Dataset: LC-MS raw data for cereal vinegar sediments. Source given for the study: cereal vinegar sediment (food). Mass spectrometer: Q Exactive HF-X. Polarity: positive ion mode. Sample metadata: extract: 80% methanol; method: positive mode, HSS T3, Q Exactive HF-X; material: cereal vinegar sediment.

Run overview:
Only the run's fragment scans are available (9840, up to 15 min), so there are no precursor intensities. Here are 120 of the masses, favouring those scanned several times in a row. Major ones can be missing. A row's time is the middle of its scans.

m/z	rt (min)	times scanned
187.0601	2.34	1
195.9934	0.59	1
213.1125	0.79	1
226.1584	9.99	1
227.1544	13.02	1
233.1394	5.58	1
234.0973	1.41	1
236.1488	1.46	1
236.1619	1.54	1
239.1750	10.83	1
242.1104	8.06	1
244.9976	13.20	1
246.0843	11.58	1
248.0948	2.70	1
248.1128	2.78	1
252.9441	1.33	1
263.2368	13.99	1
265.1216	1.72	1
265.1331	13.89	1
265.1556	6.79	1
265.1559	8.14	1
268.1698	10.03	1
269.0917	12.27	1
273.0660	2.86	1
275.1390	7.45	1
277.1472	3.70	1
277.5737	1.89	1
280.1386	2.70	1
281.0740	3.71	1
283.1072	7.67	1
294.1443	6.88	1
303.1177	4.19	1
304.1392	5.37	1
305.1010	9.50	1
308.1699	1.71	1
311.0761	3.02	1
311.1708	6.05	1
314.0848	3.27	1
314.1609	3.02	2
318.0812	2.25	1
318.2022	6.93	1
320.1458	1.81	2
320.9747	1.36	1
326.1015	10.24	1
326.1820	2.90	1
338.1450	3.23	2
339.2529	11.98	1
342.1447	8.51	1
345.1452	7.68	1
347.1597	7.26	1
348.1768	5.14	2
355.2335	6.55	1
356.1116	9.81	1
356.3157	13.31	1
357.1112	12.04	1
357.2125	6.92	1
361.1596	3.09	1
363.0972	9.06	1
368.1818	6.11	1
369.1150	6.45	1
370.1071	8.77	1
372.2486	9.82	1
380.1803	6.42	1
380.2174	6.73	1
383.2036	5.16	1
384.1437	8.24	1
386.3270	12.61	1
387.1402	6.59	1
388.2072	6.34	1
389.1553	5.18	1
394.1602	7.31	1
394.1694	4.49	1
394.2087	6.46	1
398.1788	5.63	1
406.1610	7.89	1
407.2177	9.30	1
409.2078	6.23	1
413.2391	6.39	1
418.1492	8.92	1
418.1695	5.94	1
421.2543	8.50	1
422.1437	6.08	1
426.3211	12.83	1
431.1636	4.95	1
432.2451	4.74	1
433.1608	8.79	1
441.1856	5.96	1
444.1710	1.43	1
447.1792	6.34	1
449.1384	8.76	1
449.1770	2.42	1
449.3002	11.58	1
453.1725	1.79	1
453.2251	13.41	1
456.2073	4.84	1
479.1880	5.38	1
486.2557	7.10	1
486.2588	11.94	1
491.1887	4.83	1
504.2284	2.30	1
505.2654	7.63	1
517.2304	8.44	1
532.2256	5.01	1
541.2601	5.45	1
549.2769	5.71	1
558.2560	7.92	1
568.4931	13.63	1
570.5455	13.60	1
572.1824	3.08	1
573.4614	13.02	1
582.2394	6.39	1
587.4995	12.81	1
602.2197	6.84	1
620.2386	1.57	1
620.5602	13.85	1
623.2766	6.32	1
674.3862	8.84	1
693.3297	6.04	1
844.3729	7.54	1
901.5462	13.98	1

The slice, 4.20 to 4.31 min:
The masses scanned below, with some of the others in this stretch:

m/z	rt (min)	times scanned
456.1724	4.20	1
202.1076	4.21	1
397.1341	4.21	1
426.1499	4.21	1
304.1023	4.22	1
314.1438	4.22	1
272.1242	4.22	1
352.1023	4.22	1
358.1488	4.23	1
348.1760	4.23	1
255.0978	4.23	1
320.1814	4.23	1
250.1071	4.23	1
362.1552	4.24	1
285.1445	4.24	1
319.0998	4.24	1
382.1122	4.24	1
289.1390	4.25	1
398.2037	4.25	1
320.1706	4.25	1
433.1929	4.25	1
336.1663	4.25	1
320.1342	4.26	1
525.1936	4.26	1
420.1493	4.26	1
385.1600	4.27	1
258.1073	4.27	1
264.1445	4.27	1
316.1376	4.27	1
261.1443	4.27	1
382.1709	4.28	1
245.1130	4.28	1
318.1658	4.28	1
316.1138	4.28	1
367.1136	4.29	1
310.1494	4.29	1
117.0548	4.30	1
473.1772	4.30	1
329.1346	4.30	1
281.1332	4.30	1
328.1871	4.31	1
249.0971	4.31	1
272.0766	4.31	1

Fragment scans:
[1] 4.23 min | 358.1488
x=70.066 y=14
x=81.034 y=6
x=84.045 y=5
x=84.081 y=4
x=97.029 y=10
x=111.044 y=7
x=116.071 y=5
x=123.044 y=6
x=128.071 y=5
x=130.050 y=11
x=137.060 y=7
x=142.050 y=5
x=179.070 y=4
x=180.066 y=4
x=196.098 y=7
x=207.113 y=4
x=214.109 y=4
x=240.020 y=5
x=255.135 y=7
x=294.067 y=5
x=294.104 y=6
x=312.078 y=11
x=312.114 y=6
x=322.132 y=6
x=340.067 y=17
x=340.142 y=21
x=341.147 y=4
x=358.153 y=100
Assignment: Losses from the precursor: C6H10O5 to 196.098. Low-mass fragments fit 142.050 C6H8NO3+, 137.060 C8H9O2+, 130.050 C5H8NO3+, 128.071 C6H10NO2+, 123.044 C7H7O2+, 116.071 C5H10NO2+, 111.044 C6H7O2+, 97.029 C5H5O2+, 84.081 C5H10N+, 84.045 C4H6NO+, 81.034 C5H5O+, 70.066 C4H8N+.

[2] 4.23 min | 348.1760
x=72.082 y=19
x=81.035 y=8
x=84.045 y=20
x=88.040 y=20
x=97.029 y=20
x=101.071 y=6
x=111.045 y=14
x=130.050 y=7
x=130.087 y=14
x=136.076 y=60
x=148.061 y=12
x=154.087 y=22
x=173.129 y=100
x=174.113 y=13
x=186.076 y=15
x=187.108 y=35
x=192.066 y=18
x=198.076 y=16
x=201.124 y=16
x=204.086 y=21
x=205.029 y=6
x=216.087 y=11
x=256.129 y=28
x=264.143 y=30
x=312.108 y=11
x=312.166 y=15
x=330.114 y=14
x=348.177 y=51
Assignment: Ion formula probably C14H26N3O7+. Estimated probability 0.57.
Ranked candidates for C14H25N3O7 [M+H]+: 29% Thr-Val-Glu, CC(C)C(NC(=O)C(N)C(C)O)C(=O)NC(CCC(=O)O)C(=O)O | 71% something else
Fragment ions: m/z 348.177 precursor | m/z 256.129 C11H18N3O4+ (C3H8O3 lost) | m/z 216.087 C9H14NO5+ | m/z 201.124 C9H17N2O3+ | m/z 198.076 C9H12NO4+ | m/z 187.108 C8H15N2O3+ | m/z 186.076 C8H12NO4+ | m/z 174.113 C8H16NO3+ | m/z 173.129 C8H17N2O2+ | m/z 154.087 C8H12NO2+ | m/z 148.061 C5H10NO4+ | m/z 136.076 C8H10NO+ | m/z 130.087 C6H12NO2+ | m/z 130.050 C5H8NO3+ | m/z 111.045 C6H7O2+ | m/z 101.071 C4H9N2O+ | m/z 97.029 C5H5O2+ | m/z 88.040 C3H6NO2+ | m/z 84.045 C4H6NO+ | m/z 81.035 C5H5O+ | m/z 72.082 C4H10N+

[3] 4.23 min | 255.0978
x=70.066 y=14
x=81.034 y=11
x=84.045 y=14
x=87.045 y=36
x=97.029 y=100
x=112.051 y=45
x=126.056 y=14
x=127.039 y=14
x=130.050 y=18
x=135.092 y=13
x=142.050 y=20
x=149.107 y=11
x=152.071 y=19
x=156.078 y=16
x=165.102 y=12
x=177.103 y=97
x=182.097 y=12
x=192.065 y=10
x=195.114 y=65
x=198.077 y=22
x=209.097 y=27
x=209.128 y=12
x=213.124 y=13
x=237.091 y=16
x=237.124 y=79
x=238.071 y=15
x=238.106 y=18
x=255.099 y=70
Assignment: Ion formula probably C11H15N2O5+. Estimated probability 0.72.
Fragment ions: m/z 255.099 precursor | m/z 198.077 C9H12NO4+ (C2H3NO lost) | m/z 177.103 C10H13N2O+ (CH2O4 lost) | m/z 165.102 C9H13N2O+ (C2H2O4 lost) | m/z 152.071 C8H10NO2+ | m/z 149.107 C9H13N2+ | m/z 142.050 C6H8NO3+ | m/z 135.092 C8H11N2+ | m/z 130.050 C5H8NO3+ | m/z 127.039 C6H7O3+ | m/z 126.056 C6H8NO2+ | m/z 97.029 C5H5O2+ | m/z 87.045 C4H7O2+ | m/z 84.045 C4H6NO+ | m/z 81.034 C5H5O+ | m/z 70.066 C4H8N+

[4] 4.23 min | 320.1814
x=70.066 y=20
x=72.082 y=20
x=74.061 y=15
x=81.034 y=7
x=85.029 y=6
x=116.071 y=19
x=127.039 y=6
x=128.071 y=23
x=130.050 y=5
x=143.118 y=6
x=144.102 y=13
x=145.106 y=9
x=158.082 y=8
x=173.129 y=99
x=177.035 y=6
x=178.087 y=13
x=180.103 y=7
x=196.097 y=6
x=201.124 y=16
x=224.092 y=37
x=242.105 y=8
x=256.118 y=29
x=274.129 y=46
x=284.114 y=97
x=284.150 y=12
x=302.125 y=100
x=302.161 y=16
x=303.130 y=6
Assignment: Low-mass fragments fit 173.129 C8H17N2O2+, 158.082 C7H12NO3+, 144.102 C7H14NO2+, 143.118 C7H15N2O+, 130.050 C5H8NO3+, 128.071 C6H10NO2+, 127.039 C6H7O3+, 116.071 C5H10NO2+, 85.029 C4H5O2+, 81.034 C5H5O+, 70.066 C4H8N+.

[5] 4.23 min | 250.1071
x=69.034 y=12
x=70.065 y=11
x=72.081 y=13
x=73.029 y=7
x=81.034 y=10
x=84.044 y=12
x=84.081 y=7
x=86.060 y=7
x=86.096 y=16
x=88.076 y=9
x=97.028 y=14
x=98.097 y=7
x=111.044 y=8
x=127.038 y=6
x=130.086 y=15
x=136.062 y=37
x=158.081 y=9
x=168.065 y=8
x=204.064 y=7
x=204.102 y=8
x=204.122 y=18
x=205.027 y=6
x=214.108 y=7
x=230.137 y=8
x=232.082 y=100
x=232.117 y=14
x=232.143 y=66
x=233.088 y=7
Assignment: Low-mass fragments fit 136.062 C5H6N5+, 111.044 C6H7O2+, 98.097 C6H12N+, 88.076 C4H10NO+, 86.096 C5H12N+, 86.060 C4H8NO+, 84.081 C5H10N+, 84.044 C4H6NO+, 81.034 C5H5O+, 73.029 C3H5O2+, 72.081 C4H10N+, 70.065 C4H8N+, 69.034 C4H5O+.

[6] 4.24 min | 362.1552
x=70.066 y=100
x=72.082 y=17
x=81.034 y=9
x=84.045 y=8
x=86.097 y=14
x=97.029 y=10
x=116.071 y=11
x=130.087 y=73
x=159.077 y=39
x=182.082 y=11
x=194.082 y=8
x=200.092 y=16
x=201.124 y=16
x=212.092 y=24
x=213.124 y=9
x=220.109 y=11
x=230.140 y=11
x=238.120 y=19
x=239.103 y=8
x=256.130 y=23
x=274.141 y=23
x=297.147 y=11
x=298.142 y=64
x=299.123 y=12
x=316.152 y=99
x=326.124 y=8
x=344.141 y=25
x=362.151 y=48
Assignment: Ion formula probably C14H24N3O8+. Estimated probability 0.75.
Fragment ions: m/z 316.152 C13H22N3O6+ (CH2O2 lost) | m/z 298.142 C13H20N3O5+ (CH2O2 + H2O lost) | m/z 274.141 C11H20N3O5+ (C3H4O3 lost) | m/z 256.130 C11H18N3O4+ | m/z 239.103 C11H15N2O4+ | m/z 238.120 C11H16N3O3+ | m/z 230.140 C11H20NO4+ | m/z 220.109 C11H14N3O2+ | m/z 213.124 C10H17N2O3+ | m/z 212.092 C10H14NO4+ | m/z 201.124 C9H17N2O3+ | m/z 200.092 C9H14NO4+ | m/z 194.082 C10H12NO3+ | m/z 182.082 C9H12NO3+ | m/z 159.077 C6H11N2O3+ | m/z 130.087 C6H12NO2+ | m/z 116.071 C5H10NO2+ | m/z 97.029 C5H5O2+ | m/z 86.097 C5H12N+ | m/z 84.045 C4H6NO+ | m/z 81.034 C5H5O+ | m/z 72.082 C4H10N+ | m/z 70.066 C4H8N+

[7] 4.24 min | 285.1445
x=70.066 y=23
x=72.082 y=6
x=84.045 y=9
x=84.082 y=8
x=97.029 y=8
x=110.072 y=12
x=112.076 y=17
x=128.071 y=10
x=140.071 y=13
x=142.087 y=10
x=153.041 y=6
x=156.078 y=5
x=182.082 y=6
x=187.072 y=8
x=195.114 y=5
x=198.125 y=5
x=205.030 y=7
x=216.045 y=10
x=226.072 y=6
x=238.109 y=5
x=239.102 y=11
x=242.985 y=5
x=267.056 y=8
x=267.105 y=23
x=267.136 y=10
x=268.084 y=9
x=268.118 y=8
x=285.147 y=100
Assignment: Ion formula probably C13H21N2O5+. Estimated probability 0.84.
Fragment ions: m/z 285.147 precursor | m/z 268.118 C13H18NO5+ (NH3 lost) | m/z 238.109 C12H16NO4+ (CH5NO lost) | m/z 226.072 C10H12NO5+ (C3H9N lost) | m/z 195.114 C10H15N2O2+ (C3H6O3 lost) | m/z 187.072 C7H11N2O4+ (C6H10O lost) | m/z 182.082 C9H12NO3+ | m/z 142.087 C7H12NO2+ | m/z 140.071 C7H10NO2+ | m/z 128.071 C6H10NO2+ | m/z 112.076 C6H10NO+ | m/z 97.029 C5H5O2+ | m/z 84.082 C5H10N+ | m/z 84.045 C4H6NO+ | m/z 72.082 C4H10N+ | m/z 70.066 C4H8N+

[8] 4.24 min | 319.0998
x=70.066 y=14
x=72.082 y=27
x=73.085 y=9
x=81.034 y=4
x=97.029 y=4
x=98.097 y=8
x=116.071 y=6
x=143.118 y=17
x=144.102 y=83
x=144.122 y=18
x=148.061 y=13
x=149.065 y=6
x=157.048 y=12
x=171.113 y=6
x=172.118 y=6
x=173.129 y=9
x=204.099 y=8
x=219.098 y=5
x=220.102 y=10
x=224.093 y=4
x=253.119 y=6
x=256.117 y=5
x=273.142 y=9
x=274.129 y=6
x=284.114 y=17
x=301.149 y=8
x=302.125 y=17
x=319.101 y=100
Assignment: Losses from the precursor: C6H10O5 to 157.048. Low-mass fragments fit 116.071 C5H10NO2+, 98.097 C6H12N+, 97.029 C5H5O2+, 72.082 C4H10N+, 70.066 C4H8N+.

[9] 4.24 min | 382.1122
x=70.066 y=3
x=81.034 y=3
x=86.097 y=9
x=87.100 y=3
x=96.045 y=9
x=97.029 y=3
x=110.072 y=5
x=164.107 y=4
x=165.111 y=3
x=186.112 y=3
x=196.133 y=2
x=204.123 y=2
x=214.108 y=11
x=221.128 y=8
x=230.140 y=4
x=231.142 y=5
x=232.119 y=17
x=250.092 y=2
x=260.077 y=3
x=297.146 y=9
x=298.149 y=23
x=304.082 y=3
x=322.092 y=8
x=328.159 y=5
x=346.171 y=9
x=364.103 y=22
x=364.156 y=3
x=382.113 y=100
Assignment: Ion formula probably C15H21NNaO9+. Estimated probability 0.66.
Fragment ions: m/z 382.113 precursor | m/z 364.103 C15H19NNaO8+ (H2O lost) | m/z 322.092 C13H17NNaO7+ (C2H4O2 lost) | m/z 304.082 C13H15NNaO6+ (C2H6O3 lost) | m/z 232.119 C10H18NO5+ | m/z 230.140 C11H20NO4+ | m/z 214.108 C10H16NO4+ | m/z 186.112 C9H16NO3+ | m/z 164.107 C10H14NO+ | m/z 97.029 C5H5O2+ | m/z 96.045 C5H6NO+ | m/z 86.097 C5H12N+ | m/z 81.034 C5H5O+ | m/z 70.066 C4H8N+

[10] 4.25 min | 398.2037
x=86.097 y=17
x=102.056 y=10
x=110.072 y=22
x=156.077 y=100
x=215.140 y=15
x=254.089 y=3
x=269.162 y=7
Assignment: [M+H]+ of C17H27N5O6; a weak lead is CC(C)CC(NC(=O)C(N)CCC(=O)O)C(=O)NC(Cc1cnc[nH]1)C(=O)O or something close to it. Estimated probability 0.51.
Fragment ions: m/z 269.162 C12H21N4O3+ | m/z 215.140 C10H19N2O3+ | m/z 156.077 C6H10N3O2+ | m/z 110.072 C5H8N3+ | m/z 102.056 C4H8NO2+ | m/z 86.097 C5H12N+

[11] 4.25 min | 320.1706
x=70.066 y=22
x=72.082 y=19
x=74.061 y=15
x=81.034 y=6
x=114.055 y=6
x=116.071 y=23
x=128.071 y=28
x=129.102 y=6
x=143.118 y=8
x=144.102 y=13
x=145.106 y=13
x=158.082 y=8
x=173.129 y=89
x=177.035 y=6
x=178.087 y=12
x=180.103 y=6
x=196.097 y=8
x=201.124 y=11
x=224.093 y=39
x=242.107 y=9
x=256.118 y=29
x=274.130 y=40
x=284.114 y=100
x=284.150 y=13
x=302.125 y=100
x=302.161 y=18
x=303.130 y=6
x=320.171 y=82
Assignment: Losses from the precursor: H2O to 302.161, 2 H2O to 284.150, C2H6O to 274.130. Low-mass fragments fit 173.129 C8H17N2O2+, 158.082 C7H12NO3+, 144.102 C7H14NO2+, 143.118 C7H15N2O+, 128.071 C6H10NO2+, 116.071 C5H10NO2+, 114.055 C5H8NO2+, 81.034 C5H5O+, 72.082 C4H10N+, 70.066 C4H8N+.

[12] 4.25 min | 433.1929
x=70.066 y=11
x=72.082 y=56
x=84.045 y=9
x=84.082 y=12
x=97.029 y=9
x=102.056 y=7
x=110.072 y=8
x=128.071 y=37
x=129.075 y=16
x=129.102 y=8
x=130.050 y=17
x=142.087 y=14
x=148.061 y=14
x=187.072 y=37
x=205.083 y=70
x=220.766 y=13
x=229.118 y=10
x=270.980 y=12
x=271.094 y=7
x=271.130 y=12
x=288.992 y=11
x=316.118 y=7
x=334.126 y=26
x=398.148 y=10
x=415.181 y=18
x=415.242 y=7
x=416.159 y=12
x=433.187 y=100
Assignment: Low-mass fragments fit 148.061 C5H10NO4+, 142.087 C7H12NO2+, 130.050 C5H8NO3+, 129.102 C6H13N2O+, 128.071 C6H10NO2+, 110.072 C5H8N3+, 102.056 C4H8NO2+, 97.029 C5H5O2+, 84.082 C5H10N+, 84.045 C4H6NO+, 72.082 C4H10N+.

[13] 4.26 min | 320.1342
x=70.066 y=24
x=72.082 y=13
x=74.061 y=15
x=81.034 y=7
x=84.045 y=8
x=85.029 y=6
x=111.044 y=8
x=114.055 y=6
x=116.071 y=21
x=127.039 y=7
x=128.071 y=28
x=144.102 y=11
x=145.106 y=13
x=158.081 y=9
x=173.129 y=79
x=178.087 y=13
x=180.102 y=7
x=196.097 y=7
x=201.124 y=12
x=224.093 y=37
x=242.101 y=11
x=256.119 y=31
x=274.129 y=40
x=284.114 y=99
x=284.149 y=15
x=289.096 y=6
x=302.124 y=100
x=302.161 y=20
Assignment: Likely formula C13H21NO8 ([M+H]+, ion C13H22NO8+). Estimated probability 0.97. Class: Carboxylic acids and derivatives.
Fragment ions: m/z 284.114 C13H18NO6+ (2 H2O lost) | m/z 274.129 C12H20NO6+ (CH2O2 lost) | m/z 256.119 C12H18NO5+ (CH2O2 + H2O lost) | m/z 224.093 C11H14NO4+ | m/z 196.097 C10H14NO3+ | m/z 180.102 C10H14NO2+ | m/z 178.087 C10H12NO2+ | m/z 158.081 C7H12NO3+ | m/z 144.102 C7H14NO2+ | m/z 128.071 C6H10NO2+ | m/z 127.039 C6H7O3+ | m/z 116.071 C5H10NO2+ | m/z 114.055 C5H8NO2+ | m/z 111.044 C6H7O2+ | m/z 85.029 C4H5O2+ | m/z 84.045 C4H6NO+ | m/z 81.034 C5H5O+ | m/z 74.061 C3H8NO+ | m/z 72.082 C4H10N+ | m/z 70.066 C4H8N+

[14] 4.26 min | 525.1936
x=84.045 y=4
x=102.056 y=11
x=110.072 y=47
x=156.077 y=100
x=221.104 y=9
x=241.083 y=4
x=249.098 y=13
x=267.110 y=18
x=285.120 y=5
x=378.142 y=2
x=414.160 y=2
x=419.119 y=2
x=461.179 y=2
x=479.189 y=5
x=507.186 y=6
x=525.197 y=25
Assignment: Composition C21H29N6O10+; not identified further. Estimated probability 0.98.
Fragment ions: m/z 525.197 precursor | m/z 507.186 C21H27N6O9+ (H2O lost) | m/z 267.110 C11H15N4O4+ | m/z 249.098 C10H17O7+ | m/z 156.077 C6H10N3O2+ | m/z 110.072 C5H8N3+ | m/z 102.056 C4H8NO2+ | m/z 84.045 C4H6NO+

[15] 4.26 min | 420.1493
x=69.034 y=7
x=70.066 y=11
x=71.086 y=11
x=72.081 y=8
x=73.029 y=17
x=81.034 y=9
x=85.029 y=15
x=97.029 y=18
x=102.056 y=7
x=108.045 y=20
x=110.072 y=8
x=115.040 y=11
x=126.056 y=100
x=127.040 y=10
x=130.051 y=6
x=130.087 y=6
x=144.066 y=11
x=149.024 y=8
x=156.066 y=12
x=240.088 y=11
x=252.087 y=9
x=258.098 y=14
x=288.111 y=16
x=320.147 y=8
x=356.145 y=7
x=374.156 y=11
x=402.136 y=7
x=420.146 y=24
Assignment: Composition C17H26NO11+; not identified further. Estimated probability 1.00.
Fragment ions: m/z 258.098 C11H16NO6+ | m/z 252.087 C12H14NO5+ | m/z 240.088 C11H14NO5+ | m/z 156.066 C7H10NO3+ | m/z 149.024 C8H5O3+ | m/z 144.066 C6H10NO3+ | m/z 130.087 C6H12NO2+ | m/z 130.051 C5H8NO3+ | m/z 127.040 C6H7O3+ | m/z 126.056 C6H8NO2+ | m/z 115.040 C5H7O3+ | m/z 108.045 C6H6NO+ | m/z 102.056 C4H8NO2+ | m/z 97.029 C5H5O2+ | m/z 85.029 C4H5O2+ | m/z 81.034 C5H5O+ | m/z 73.029 C3H5O2+ | m/z 72.081 C4H10N+ | m/z 71.086 C5H11+ | m/z 70.066 C4H8N+ | m/z 69.034 C4H5O+

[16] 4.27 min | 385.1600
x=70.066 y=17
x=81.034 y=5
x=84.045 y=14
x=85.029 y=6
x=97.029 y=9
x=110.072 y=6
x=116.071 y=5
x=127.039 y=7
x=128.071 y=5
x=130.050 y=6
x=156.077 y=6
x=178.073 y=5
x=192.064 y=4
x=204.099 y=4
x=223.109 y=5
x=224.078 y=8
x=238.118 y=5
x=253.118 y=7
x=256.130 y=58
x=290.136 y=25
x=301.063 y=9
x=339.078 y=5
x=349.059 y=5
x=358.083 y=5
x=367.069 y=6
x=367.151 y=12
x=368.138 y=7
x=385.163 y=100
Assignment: Composition C17H25N2O8+; not identified further. Another ion of the same compound would help confirm this. Estimated probability 0.92.
Fragment ions: m/z 385.163 precursor | m/z 367.151 C17H23N2O7+ (H2O lost) | m/z 224.078 C7H14NO7+ | m/z 223.109 C11H15N2O3+ | m/z 130.050 C5H8NO3+ | m/z 128.071 C6H10NO2+ | m/z 127.039 C6H7O3+ | m/z 116.071 C5H10NO2+ | m/z 97.029 C5H5O2+ | m/z 85.029 C4H5O2+ | m/z 84.045 C4H6NO+ | m/z 81.034 C5H5O+ | m/z 70.066 C4H8N+

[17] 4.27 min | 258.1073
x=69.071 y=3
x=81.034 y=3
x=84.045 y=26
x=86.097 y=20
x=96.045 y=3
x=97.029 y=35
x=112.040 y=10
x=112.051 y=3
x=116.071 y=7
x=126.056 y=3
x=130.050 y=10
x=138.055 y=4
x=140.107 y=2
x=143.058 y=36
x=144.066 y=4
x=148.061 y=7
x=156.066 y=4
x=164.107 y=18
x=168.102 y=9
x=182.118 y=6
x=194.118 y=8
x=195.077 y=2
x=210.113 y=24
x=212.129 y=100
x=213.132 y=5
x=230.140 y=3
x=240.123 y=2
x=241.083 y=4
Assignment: Ion formula probably C10H16N3O5+.

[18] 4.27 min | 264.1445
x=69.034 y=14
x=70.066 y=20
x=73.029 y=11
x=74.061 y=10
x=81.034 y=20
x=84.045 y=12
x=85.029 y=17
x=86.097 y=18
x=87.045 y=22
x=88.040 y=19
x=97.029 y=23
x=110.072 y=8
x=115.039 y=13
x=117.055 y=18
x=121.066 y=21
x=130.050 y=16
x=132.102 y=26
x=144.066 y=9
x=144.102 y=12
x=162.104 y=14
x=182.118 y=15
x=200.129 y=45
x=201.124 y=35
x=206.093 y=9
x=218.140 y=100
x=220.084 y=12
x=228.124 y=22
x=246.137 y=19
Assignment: Losses from the precursor: 2 H2O to 228.124, CH2O2 to 218.140, CH2O2 + H2O to 200.129, C5H8O4 to 132.102. Low-mass fragments fit 144.102 C7H14NO2+, 144.066 C6H10NO3+, 132.102 C6H14NO2+, 130.050 C5H8NO3+, 117.055 C5H9O3+, 115.039 C5H7O3+, 110.072 C5H8N3+, 88.040 C3H6NO2+, 87.045 C4H7O2+, 86.097 C5H12N+, 84.045 C4H6NO+, 74.061 C3H8NO+, 73.029 C3H5O2+, 70.066 C4H8N+, 69.034 C4H5O+.

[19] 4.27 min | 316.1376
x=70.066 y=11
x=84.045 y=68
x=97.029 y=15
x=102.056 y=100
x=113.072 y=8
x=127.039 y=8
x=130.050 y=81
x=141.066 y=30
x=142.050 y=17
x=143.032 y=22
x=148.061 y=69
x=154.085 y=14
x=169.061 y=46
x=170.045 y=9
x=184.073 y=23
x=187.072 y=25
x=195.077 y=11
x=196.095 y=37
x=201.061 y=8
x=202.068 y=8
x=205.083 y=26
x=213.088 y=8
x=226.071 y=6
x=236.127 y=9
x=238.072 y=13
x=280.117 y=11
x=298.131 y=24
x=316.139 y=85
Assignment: Formula candidates: C8H23N5O6P+ 0.12. Losses from the precursor: 2 H2O to 280.117, C6H10O5 to 154.085. Low-mass fragments fit 169.061 C7H9N2O3+, 148.061 C5H10NO4+, 141.066 C6H9N2O2+, 130.050 C5H8NO3+, 127.039 C6H7O3+, 113.072 C5H9N2O+, 102.056 C4H8NO2+, 97.029 C5H5O2+, 84.045 C4H6NO+, 70.066 C4H8N+.

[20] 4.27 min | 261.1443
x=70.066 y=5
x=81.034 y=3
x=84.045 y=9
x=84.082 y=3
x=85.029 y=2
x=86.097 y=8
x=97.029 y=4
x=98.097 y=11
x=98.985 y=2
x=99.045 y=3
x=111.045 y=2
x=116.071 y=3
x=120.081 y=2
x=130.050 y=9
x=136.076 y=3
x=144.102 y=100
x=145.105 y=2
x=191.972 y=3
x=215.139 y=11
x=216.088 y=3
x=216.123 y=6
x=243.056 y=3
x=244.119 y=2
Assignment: Likely formula C11H20N2O5 ([M+H]+, ion C11H21N2O5+). Estimated probability 0.86. Class: Carboxylic acids and derivatives.
Fragment ions: m/z 216.123 C10H18NO4+ (CH3NO lost) | m/z 215.139 C10H19N2O3+ (CH2O2 lost) | m/z 144.102 C7H14NO2+ | m/z 130.050 C5H8NO3+ | m/z 98.097 C6H12N+ | m/z 86.097 C5H12N+ | m/z 84.045 C4H6NO+ | m/z 70.066 C4H8N+

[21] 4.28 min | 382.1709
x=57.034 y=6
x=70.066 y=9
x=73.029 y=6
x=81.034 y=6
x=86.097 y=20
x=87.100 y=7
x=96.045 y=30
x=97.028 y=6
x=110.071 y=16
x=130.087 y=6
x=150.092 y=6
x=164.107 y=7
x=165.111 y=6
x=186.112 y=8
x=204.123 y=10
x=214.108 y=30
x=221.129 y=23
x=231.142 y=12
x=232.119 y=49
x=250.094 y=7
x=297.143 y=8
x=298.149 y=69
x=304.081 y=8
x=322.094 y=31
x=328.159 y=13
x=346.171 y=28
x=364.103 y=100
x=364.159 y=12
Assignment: Ion formula probably C15H28NO10+.

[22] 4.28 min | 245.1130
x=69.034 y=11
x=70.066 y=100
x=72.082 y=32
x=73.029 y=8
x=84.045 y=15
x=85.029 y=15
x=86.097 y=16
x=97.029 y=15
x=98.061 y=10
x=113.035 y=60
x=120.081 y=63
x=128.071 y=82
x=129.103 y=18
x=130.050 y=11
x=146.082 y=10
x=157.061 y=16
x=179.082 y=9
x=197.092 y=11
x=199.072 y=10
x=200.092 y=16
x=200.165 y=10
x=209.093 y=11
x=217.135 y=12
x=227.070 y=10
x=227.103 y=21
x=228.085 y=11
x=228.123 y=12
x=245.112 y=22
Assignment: Composition C10H17N2O5+; not identified further. Estimated probability 1.00.
Fragment ions: m/z 245.112 precursor | m/z 227.103 C10H15N2O4+ (H2O lost) | m/z 209.093 C10H13N2O3+ (2 H2O lost) | m/z 200.092 C9H14NO4+ (CH3NO lost) | m/z 199.072 C8H11N2O4+ (C2H6O lost) | m/z 197.092 C9H13N2O3+ (CH4O2 lost) | m/z 179.082 C9H11N2O2+ | m/z 157.061 C6H9N2O3+ (C4H8O2 lost) | m/z 146.082 C6H12NO3+ (C4H5NO2 lost) | m/z 130.050 C5H8NO3+ | m/z 129.103 C6H13N2O+ | m/z 128.071 C6H10NO2+ | m/z 120.081 C8H10N+ | m/z 113.035 C4H5N2O2+ | m/z 98.061 C5H8NO+ | m/z 97.029 C5H5O2+ | m/z 86.097 C5H12N+ | m/z 85.029 C4H5O2+ | m/z 84.045 C4H6NO+ | m/z 73.029 C3H5O2+ | m/z 72.082 C4H10N+ | m/z 70.066 C4H8N+ | m/z 69.034 C4H5O+

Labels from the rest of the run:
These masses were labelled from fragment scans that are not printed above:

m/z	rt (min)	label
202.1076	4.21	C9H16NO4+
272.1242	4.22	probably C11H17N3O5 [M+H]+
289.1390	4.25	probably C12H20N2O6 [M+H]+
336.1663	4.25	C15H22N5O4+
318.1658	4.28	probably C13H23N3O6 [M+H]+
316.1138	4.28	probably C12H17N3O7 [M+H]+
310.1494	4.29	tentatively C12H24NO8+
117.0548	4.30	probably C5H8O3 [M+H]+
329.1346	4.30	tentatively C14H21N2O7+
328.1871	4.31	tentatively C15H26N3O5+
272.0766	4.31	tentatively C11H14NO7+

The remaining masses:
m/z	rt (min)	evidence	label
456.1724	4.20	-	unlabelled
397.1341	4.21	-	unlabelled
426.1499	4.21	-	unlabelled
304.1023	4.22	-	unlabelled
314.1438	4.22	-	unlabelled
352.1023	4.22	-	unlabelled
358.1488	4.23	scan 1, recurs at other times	unlabelled (perhaps background, or a peak's tail)
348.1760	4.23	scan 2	tentatively C14H26N3O7+
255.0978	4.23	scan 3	tentatively C11H15N2O5+
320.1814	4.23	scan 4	unlabelled
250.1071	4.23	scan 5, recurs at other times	unlabelled (perhaps background, or a peak's tail)
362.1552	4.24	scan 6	tentatively C14H24N3O8+
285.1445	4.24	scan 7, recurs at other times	tentatively C13H21N2O5+ (perhaps background, or a peak's tail)
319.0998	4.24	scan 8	unlabelled
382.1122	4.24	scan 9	tentatively C15H21NNaO9+
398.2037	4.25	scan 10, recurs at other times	tentatively CC(C)CC(NC(=O)C(N)CCC(=O)O)C(=O)NC(Cc1cnc[nH]1)C(=O)O or an isomer, C17H27N5O6 [M+H]+ (perhaps background, or a peak's tail)
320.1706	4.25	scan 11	unlabelled
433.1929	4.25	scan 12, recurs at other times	unlabelled (perhaps background, or a peak's tail)
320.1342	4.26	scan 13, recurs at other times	probably C13H21NO8 [M+H]+ (perhaps background, or a peak's tail)
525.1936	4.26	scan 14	C21H29N6O10+
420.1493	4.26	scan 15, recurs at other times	C17H26NO11+ (perhaps background, or a peak's tail)
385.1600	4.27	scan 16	probably C17H25N2O8+
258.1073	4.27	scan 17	tentatively C10H16N3O5+
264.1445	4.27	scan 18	unlabelled
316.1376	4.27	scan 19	unlabelled
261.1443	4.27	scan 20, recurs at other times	probably C11H20N2O5 [M+H]+ (perhaps background, or a peak's tail)
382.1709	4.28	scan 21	tentatively C15H28NO10+
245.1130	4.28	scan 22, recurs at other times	C10H17N2O5+ (perhaps background, or a peak's tail)
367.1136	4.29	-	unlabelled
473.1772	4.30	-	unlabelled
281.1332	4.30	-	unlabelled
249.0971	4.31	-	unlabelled